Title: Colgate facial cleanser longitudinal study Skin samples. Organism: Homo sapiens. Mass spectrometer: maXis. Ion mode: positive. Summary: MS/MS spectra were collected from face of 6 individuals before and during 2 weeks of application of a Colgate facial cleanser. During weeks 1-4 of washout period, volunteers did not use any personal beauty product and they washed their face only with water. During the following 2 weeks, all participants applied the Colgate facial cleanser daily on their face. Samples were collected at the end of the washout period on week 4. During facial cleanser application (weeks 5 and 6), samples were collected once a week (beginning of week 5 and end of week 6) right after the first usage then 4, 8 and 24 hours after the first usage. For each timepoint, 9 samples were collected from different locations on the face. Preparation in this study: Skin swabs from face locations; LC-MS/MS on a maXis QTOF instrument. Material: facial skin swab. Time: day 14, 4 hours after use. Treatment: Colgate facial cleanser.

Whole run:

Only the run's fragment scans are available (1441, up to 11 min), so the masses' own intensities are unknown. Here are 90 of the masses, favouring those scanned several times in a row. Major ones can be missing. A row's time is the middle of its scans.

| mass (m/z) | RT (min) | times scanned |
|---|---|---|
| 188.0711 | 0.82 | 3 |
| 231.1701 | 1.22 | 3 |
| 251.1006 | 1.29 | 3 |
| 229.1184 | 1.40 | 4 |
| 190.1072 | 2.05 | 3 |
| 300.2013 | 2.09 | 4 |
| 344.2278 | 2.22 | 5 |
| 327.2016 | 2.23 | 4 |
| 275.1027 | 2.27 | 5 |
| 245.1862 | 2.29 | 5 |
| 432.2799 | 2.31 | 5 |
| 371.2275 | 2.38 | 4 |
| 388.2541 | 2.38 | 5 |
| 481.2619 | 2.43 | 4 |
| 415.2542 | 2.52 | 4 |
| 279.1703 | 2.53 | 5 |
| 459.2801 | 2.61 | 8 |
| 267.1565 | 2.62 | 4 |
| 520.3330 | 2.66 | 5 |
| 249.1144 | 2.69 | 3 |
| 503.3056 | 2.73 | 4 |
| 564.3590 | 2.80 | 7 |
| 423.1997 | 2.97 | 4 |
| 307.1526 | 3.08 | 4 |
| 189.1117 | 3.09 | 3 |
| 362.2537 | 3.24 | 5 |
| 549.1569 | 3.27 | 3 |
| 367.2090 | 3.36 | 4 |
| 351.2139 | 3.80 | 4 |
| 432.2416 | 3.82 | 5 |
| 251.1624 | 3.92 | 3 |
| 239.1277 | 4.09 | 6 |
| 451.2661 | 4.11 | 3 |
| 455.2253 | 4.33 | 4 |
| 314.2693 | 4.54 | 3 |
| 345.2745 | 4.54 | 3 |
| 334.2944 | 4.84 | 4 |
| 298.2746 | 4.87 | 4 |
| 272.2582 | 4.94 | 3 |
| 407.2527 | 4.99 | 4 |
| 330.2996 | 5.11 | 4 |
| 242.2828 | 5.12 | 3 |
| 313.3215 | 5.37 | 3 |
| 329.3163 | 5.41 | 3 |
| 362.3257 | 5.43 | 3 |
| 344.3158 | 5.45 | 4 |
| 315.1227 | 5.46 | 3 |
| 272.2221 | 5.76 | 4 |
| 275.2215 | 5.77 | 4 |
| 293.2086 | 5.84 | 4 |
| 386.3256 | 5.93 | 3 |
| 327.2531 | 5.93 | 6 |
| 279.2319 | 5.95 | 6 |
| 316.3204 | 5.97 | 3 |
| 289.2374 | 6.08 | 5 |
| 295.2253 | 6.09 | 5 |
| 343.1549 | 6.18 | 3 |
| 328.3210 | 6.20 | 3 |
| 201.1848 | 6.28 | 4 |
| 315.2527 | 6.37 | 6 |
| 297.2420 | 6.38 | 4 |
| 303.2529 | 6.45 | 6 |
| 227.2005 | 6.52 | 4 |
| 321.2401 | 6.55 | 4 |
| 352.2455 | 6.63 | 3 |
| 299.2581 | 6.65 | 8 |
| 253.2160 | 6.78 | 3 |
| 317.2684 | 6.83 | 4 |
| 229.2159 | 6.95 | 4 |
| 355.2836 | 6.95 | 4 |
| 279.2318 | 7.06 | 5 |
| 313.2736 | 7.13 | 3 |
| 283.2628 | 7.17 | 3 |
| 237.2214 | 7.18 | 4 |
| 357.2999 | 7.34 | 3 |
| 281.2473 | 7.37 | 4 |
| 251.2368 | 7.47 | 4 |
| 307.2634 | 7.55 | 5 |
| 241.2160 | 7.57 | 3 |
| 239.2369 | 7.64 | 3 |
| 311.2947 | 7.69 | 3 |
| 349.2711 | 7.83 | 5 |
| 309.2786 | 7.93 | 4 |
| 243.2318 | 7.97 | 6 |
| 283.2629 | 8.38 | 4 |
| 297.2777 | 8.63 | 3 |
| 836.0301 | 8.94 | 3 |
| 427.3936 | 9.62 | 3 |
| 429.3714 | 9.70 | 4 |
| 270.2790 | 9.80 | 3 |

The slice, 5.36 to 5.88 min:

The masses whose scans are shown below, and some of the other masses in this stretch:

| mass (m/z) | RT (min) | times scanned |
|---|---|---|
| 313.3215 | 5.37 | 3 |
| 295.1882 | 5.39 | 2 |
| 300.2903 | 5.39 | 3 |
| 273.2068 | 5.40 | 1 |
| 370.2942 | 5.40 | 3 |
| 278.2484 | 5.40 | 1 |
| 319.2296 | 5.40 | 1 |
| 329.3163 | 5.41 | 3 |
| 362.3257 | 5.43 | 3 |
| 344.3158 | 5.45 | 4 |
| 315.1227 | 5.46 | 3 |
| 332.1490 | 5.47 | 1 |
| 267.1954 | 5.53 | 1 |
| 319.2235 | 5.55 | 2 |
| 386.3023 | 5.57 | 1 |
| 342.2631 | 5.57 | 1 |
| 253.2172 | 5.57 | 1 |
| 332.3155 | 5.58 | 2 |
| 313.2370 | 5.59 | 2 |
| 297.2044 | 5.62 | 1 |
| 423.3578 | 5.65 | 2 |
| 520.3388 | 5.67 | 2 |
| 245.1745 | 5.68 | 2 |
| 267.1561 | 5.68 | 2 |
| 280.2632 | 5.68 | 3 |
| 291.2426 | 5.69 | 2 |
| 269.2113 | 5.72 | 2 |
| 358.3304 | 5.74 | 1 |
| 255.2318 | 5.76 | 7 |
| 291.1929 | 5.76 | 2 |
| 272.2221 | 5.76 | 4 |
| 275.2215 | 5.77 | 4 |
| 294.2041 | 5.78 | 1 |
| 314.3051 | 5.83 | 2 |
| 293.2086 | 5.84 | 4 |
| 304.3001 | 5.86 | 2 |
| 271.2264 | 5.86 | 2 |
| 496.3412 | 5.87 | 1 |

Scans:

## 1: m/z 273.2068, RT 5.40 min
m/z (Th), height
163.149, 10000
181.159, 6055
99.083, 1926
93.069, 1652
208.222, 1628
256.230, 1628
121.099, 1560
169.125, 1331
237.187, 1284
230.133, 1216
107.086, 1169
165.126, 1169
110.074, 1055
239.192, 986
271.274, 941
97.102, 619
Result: Ion formula C15H29O4+; adduct and structure open. This scan alone may not settle the call.
Annotated peaks:
m/z 93.069 C7H9+
m/z 97.102 C7H13+
m/z 107.086 C8H11+
m/z 163.149 C12H19+
m/z 181.159 C12H21O+ (loss of C3H8O3)

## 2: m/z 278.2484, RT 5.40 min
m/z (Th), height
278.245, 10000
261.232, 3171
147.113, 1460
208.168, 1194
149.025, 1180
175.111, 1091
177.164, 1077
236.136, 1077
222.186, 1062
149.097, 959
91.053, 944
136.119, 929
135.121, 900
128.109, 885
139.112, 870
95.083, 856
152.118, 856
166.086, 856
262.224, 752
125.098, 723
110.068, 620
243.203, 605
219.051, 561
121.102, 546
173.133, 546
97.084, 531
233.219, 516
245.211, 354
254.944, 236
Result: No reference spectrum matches. No formula scored well. Mass differences fit C4H8 to 222.186. Low-mass fragments fit 121.102 C9H13+.

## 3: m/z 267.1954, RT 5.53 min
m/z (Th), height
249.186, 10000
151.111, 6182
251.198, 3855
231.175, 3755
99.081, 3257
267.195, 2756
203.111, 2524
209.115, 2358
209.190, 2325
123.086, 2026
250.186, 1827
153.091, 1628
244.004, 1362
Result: Ion formula C16H27O3+; adduct and structure open.
Annotated peaks:
m/z 99.081 C6H11O+
m/z 151.111 C10H15O+
m/z 153.091 C9H13O2+
m/z 209.115 C12H17O3+ (loss of C4H10)
m/z 209.190 C14H25O+ (loss of C2H2O2)
m/z 231.175 C16H23O+ (loss of 2 H2O)
m/z 249.186 C16H25O2+ (loss of H2O)
m/z 267.195 precursor

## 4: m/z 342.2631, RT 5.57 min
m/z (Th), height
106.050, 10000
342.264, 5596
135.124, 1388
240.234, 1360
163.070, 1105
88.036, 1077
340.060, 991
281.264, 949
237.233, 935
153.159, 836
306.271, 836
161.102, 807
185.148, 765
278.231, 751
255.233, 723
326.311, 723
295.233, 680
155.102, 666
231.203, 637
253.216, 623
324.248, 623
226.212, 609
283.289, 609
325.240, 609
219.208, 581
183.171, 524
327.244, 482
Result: Ion formula C19H36NO4+; adduct and structure open.
Annotated peaks:
m/z 106.050 C3H8NO3+
m/z 240.234 C15H30NO+
m/z 253.216 C16H29O2+ (loss of C3H7NO2)
m/z 255.233 C16H31O2+ (loss of C3H5NO2)
m/z 278.231 C14H32NO4+ (loss of C5H4)
m/z 342.264 precursor

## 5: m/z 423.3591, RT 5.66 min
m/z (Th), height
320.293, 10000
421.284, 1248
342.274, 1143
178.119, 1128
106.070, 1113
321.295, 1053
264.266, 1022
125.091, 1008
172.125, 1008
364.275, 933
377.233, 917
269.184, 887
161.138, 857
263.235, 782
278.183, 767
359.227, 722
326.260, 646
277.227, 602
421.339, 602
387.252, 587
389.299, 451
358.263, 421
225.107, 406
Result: Tentative composition C25H47N2O3+. This scan alone may not settle the call.
Annotated peaks:
m/z 263.235 C18H31O+
m/z 269.184 C14H25N2O3+
m/z 277.227 C17H29N2O+
m/z 320.293 C21H38NO+
Structure candidates, most likely first:
0.27 CCCCCCC(O)CC=CCCCCCCCC(=O)NCCC[N+](C)(C)CC(=O)[O-] as [M+H-H2O]+
0.06 CCCCCC=CCC=CCCCCCCCC(=O)NCCC[N+](C)(C)CC(=O)[O-] as [M+H]+
0.67 other

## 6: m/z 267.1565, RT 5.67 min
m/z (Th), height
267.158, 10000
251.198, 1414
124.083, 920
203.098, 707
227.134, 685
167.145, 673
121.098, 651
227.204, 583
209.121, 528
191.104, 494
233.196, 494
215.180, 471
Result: Ion formula C15H23O4+; adduct and structure open. This scan alone may not settle the call.

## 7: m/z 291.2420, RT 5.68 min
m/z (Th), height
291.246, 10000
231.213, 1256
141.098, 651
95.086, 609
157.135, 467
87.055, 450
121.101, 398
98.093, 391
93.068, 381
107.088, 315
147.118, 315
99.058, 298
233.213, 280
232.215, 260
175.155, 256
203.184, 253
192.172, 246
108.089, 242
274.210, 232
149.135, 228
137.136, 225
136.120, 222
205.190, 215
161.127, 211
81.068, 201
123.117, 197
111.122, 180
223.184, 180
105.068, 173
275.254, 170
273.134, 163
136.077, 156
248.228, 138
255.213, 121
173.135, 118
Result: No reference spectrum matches. No formula scored well. Low-mass fragments fit 136.077 C8H10NO+, 123.117 C9H15+, 121.101 C9H13+, 95.086 C7H11+, 87.055 C3H7N2O+.

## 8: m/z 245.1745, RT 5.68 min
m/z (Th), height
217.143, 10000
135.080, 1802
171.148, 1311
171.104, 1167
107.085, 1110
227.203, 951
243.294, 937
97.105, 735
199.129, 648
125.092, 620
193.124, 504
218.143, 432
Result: Ion C13H25O4+, likely [M+H]+ of C13H24O4; structure open. Class: Fatty Acyls. This scan alone may not settle the call.
Annotated peaks:
m/z 107.085 C8H11+
m/z 217.143 C11H21O4+ (loss of C2H4)
Structure candidates for C13H24O4 [M+H]+, most likely first:
0.11 Diethyl azelate, CCOC(=O)CCCCCCCC(=O)OCC
0.05 diethyl 2-hexylpropanedioate, CCCCCCC(C(=O)OCC)C(=O)OCC
0.84 other

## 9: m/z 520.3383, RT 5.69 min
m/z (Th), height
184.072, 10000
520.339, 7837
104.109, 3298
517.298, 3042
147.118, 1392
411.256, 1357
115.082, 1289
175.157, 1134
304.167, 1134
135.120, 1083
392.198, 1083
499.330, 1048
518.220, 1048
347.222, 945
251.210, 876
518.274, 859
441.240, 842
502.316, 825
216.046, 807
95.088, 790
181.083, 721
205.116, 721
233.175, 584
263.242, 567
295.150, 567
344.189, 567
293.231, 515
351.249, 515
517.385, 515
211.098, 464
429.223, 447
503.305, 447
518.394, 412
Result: Likely the lipid LPC 18:2 (C26H50NO7P, [M+H]+).

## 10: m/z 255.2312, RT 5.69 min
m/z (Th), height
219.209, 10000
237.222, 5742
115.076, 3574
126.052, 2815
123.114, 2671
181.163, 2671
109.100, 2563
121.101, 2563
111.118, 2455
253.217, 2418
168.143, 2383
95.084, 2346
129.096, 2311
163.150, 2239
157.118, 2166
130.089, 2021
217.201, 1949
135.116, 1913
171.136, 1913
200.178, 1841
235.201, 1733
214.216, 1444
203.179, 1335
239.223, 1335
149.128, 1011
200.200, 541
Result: Ion C16H31O2+, likely [M+H]+ of C16H30O2; structure open.

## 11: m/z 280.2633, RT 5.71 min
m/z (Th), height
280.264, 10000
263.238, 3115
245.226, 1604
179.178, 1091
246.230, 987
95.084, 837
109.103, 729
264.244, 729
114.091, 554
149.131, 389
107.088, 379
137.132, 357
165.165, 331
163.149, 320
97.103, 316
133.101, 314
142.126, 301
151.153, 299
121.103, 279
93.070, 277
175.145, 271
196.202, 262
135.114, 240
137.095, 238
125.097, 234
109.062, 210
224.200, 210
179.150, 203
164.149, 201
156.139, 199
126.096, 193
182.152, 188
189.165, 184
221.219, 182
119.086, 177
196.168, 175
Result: A weak lead: FA 18:2 amide, C18H33NO, [M+H]+.
Annotated peaks:
m/z 93.070 C7H9+
m/z 95.084 C7H11+
m/z 114.091 C6H12NO+
m/z 119.086 C9H11+
m/z 125.097 C8H13O+
m/z 133.101 C10H13+
m/z 137.095 C9H13O+
m/z 137.132 C10H17+
m/z 156.139 C9H18NO+
m/z 163.149 C12H19+
m/z 179.178 C13H23+
m/z 182.152 C11H20NO+ (loss of C7H14)
m/z 196.168 C12H22NO+ (loss of C6H12)
m/z 224.200 C14H26NO+ (loss of C4H8)
m/z 245.226 C18H29+ (loss of H2O + NH3)
m/z 263.238 C18H31O+ (loss of NH3)
m/z 280.264 precursor

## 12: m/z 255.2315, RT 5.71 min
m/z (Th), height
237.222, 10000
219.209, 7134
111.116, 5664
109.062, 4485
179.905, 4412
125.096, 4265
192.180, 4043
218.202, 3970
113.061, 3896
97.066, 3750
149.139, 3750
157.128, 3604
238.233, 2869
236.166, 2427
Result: Ion C16H31O2+, likely [M+H]+ of C16H30O2; structure open.
Annotated peaks:
m/z 97.066 C6H9O+
m/z 111.116 C8H15+
m/z 125.096 C8H13O+
m/z 219.209 C16H27+ (loss of 2 H2O)
m/z 237.222 C16H29O+ (loss of H2O)

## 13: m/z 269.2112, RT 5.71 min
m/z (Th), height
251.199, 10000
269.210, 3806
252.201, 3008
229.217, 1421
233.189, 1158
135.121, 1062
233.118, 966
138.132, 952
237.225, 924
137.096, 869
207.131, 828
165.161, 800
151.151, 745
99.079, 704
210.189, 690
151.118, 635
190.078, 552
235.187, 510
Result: Ion C16H29O3+, likely [M+H]+ of C16H28O3; structure open.
Annotated peaks:
m/z 137.096 C9H13O+
m/z 233.189 C16H25O+ (loss of 2 H2O)
m/z 251.199 C16H27O2+ (loss of H2O)
m/z 269.210 precursor
Structure candidates for C16H28O3 [M+H]+, most likely first:
0.17 NP45, CC1(C)CCCC2(C)C1CCC(C)(O)C2CC(=O)O
0.83 other

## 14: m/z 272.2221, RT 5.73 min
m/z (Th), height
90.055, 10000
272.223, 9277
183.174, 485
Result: Likely 2-(dodecanoylamino)propanoic acid, CCCCCCCCCCCC(=O)NC(C)C(=O)O or a close isomer (C15H29NO3, [M+H]+). Class: Carboxylic acids and derivatives.
Annotated peaks:
m/z 90.055 C3H8NO2+
m/z 183.174 C12H23O+ (loss of C3H7NO2)
m/z 272.223 precursor
Structure candidates for C15H29NO3 [M+H]+, most likely first:
0.40 2-(dodecanoylamino)propanoic acid, CCCCCCCCCCCC(=O)NC(C)C(=O)O
0.17 N-Dodecanoyl-N-methylglycine, CCCCCCCCCCCC(=O)N(C)CC(=O)O
0.43 other

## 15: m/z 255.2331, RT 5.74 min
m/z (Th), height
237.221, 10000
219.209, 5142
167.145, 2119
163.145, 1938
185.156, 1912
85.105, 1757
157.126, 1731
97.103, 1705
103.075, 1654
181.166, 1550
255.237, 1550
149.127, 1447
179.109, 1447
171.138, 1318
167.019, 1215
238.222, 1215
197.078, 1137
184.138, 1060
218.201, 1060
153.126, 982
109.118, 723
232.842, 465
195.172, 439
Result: Ion C16H31O2+, likely [M+H]+ of C16H30O2; structure open.

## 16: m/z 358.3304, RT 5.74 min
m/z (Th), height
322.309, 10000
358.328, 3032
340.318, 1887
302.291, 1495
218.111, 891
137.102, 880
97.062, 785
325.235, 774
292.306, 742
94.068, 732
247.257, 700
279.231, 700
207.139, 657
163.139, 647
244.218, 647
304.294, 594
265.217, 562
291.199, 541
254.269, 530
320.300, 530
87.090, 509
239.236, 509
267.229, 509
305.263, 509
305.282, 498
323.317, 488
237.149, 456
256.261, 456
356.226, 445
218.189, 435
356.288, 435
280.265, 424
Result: Ion formula C21H44NO3+; adduct and structure open.
Annotated peaks:
m/z 239.236 C16H31O+
m/z 256.261 C16H34NO+
m/z 280.265 C18H34NO+
m/z 305.282 C21H37O+ (loss of 2 H2O + NH3)
m/z 322.309 C21H40NO+ (loss of 2 H2O)
m/z 340.318 C21H42NO2+ (loss of H2O)
m/z 358.328 precursor

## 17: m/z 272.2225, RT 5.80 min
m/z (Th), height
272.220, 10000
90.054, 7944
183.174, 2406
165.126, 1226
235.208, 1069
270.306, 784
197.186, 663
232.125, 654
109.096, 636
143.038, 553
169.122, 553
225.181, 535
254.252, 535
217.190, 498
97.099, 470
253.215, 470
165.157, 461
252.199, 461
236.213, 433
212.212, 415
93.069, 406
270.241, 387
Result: Ion C15H30NO3+, likely [M+H]+ of C15H29NO3; structure open. Class: Carboxylic acids and derivatives.
Annotated peaks:
m/z 90.054 C3H8NO2+
m/z 93.069 C7H9+
m/z 169.122 C10H17O2+
m/z 183.174 C12H23O+ (loss of C3H7NO2)
m/z 272.220 precursor

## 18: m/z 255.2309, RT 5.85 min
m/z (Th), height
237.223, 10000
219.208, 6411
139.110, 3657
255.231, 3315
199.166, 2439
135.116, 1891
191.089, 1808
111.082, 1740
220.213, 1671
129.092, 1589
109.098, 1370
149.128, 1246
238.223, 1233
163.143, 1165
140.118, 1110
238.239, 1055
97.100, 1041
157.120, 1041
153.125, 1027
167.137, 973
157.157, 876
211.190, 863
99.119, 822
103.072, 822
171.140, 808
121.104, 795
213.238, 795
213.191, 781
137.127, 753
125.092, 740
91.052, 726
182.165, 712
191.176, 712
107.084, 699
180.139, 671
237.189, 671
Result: Ion formula C16H31O2+; adduct and structure open.

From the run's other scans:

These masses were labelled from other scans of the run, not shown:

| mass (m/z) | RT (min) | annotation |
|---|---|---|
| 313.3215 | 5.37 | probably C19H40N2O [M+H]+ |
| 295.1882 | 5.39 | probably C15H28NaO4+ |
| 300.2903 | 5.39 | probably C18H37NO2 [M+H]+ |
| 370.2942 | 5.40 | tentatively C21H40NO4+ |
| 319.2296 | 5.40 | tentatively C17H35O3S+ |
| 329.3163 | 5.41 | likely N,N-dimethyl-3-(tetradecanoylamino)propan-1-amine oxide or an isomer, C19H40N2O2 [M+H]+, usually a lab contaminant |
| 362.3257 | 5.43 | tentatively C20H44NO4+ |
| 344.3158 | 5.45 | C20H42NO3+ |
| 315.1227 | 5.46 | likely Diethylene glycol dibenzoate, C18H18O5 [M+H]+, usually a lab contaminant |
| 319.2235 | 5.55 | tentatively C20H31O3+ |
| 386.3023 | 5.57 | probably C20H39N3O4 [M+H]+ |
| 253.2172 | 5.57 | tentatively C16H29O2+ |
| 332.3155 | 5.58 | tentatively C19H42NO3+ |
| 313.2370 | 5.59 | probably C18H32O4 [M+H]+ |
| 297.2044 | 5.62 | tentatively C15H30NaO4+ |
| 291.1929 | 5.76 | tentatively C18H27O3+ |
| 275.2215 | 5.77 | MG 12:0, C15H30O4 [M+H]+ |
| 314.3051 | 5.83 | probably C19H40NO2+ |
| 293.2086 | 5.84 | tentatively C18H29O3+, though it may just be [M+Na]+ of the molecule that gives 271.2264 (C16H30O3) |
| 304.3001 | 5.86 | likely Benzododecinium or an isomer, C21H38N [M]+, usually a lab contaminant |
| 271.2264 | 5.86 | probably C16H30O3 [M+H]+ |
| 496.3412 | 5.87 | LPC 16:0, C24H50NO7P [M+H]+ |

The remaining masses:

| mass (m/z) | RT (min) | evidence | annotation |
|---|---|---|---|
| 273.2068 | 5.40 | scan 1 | probably C15H29O4+ |
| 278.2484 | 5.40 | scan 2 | not assigned |
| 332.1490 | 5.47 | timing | probably [M+NH4]+ of the molecule that gives 315.1227 (likely Diethylene glycol dibenzoate), usually a lab contaminant |
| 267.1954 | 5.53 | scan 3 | C16H27O3+ |
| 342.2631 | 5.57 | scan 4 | C19H36NO4+ |
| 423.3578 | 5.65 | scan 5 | tentatively C25H47N2O3+ |
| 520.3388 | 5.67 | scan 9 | likely LPC 18:2, C26H50NO7P [M+H]+ |
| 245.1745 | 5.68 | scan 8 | probably C13H24O4 [M+H]+ |
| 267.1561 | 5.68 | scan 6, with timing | probably C15H23O4+, though it may just be [M+Na]+ of the molecule that gives 245.1745 (C13H24O4) |
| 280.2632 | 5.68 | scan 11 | tentatively FA 18:2 amide, C18H33NO [M+H]+ |
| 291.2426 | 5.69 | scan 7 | not assigned |
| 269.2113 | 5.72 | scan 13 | probably C16H28O3 [M+H]+ |
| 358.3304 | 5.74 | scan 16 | C21H44NO3+ |
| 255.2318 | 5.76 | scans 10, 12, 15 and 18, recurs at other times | probably C16H30O2 [M+H]+ (perhaps background, or a peak's tail) |
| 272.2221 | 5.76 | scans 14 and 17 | likely 2-(dodecanoylamino)propanoic acid or an isomer, C15H29NO3 [M+H]+ |
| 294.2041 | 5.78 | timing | probably [M+Na]+ of the molecule that gives 272.2221 (likely 2-(dodecanoylamino)propanoic acid or an isomer) |

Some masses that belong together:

- At 5.46 min, 2 masses probably come from one molecule, likely Diethylene glycol dibenzoate (C18H18O5), usually a lab contaminant: 315.1227 [M+H]+ and 332.1490 [M+NH4]+.
- At 5.76 min, 2 masses probably come from one molecule, likely 2-(dodecanoylamino)propanoic acid or an isomer (C15H29NO3): 272.2221 [M+H]+ and 294.2041 [M+Na]+.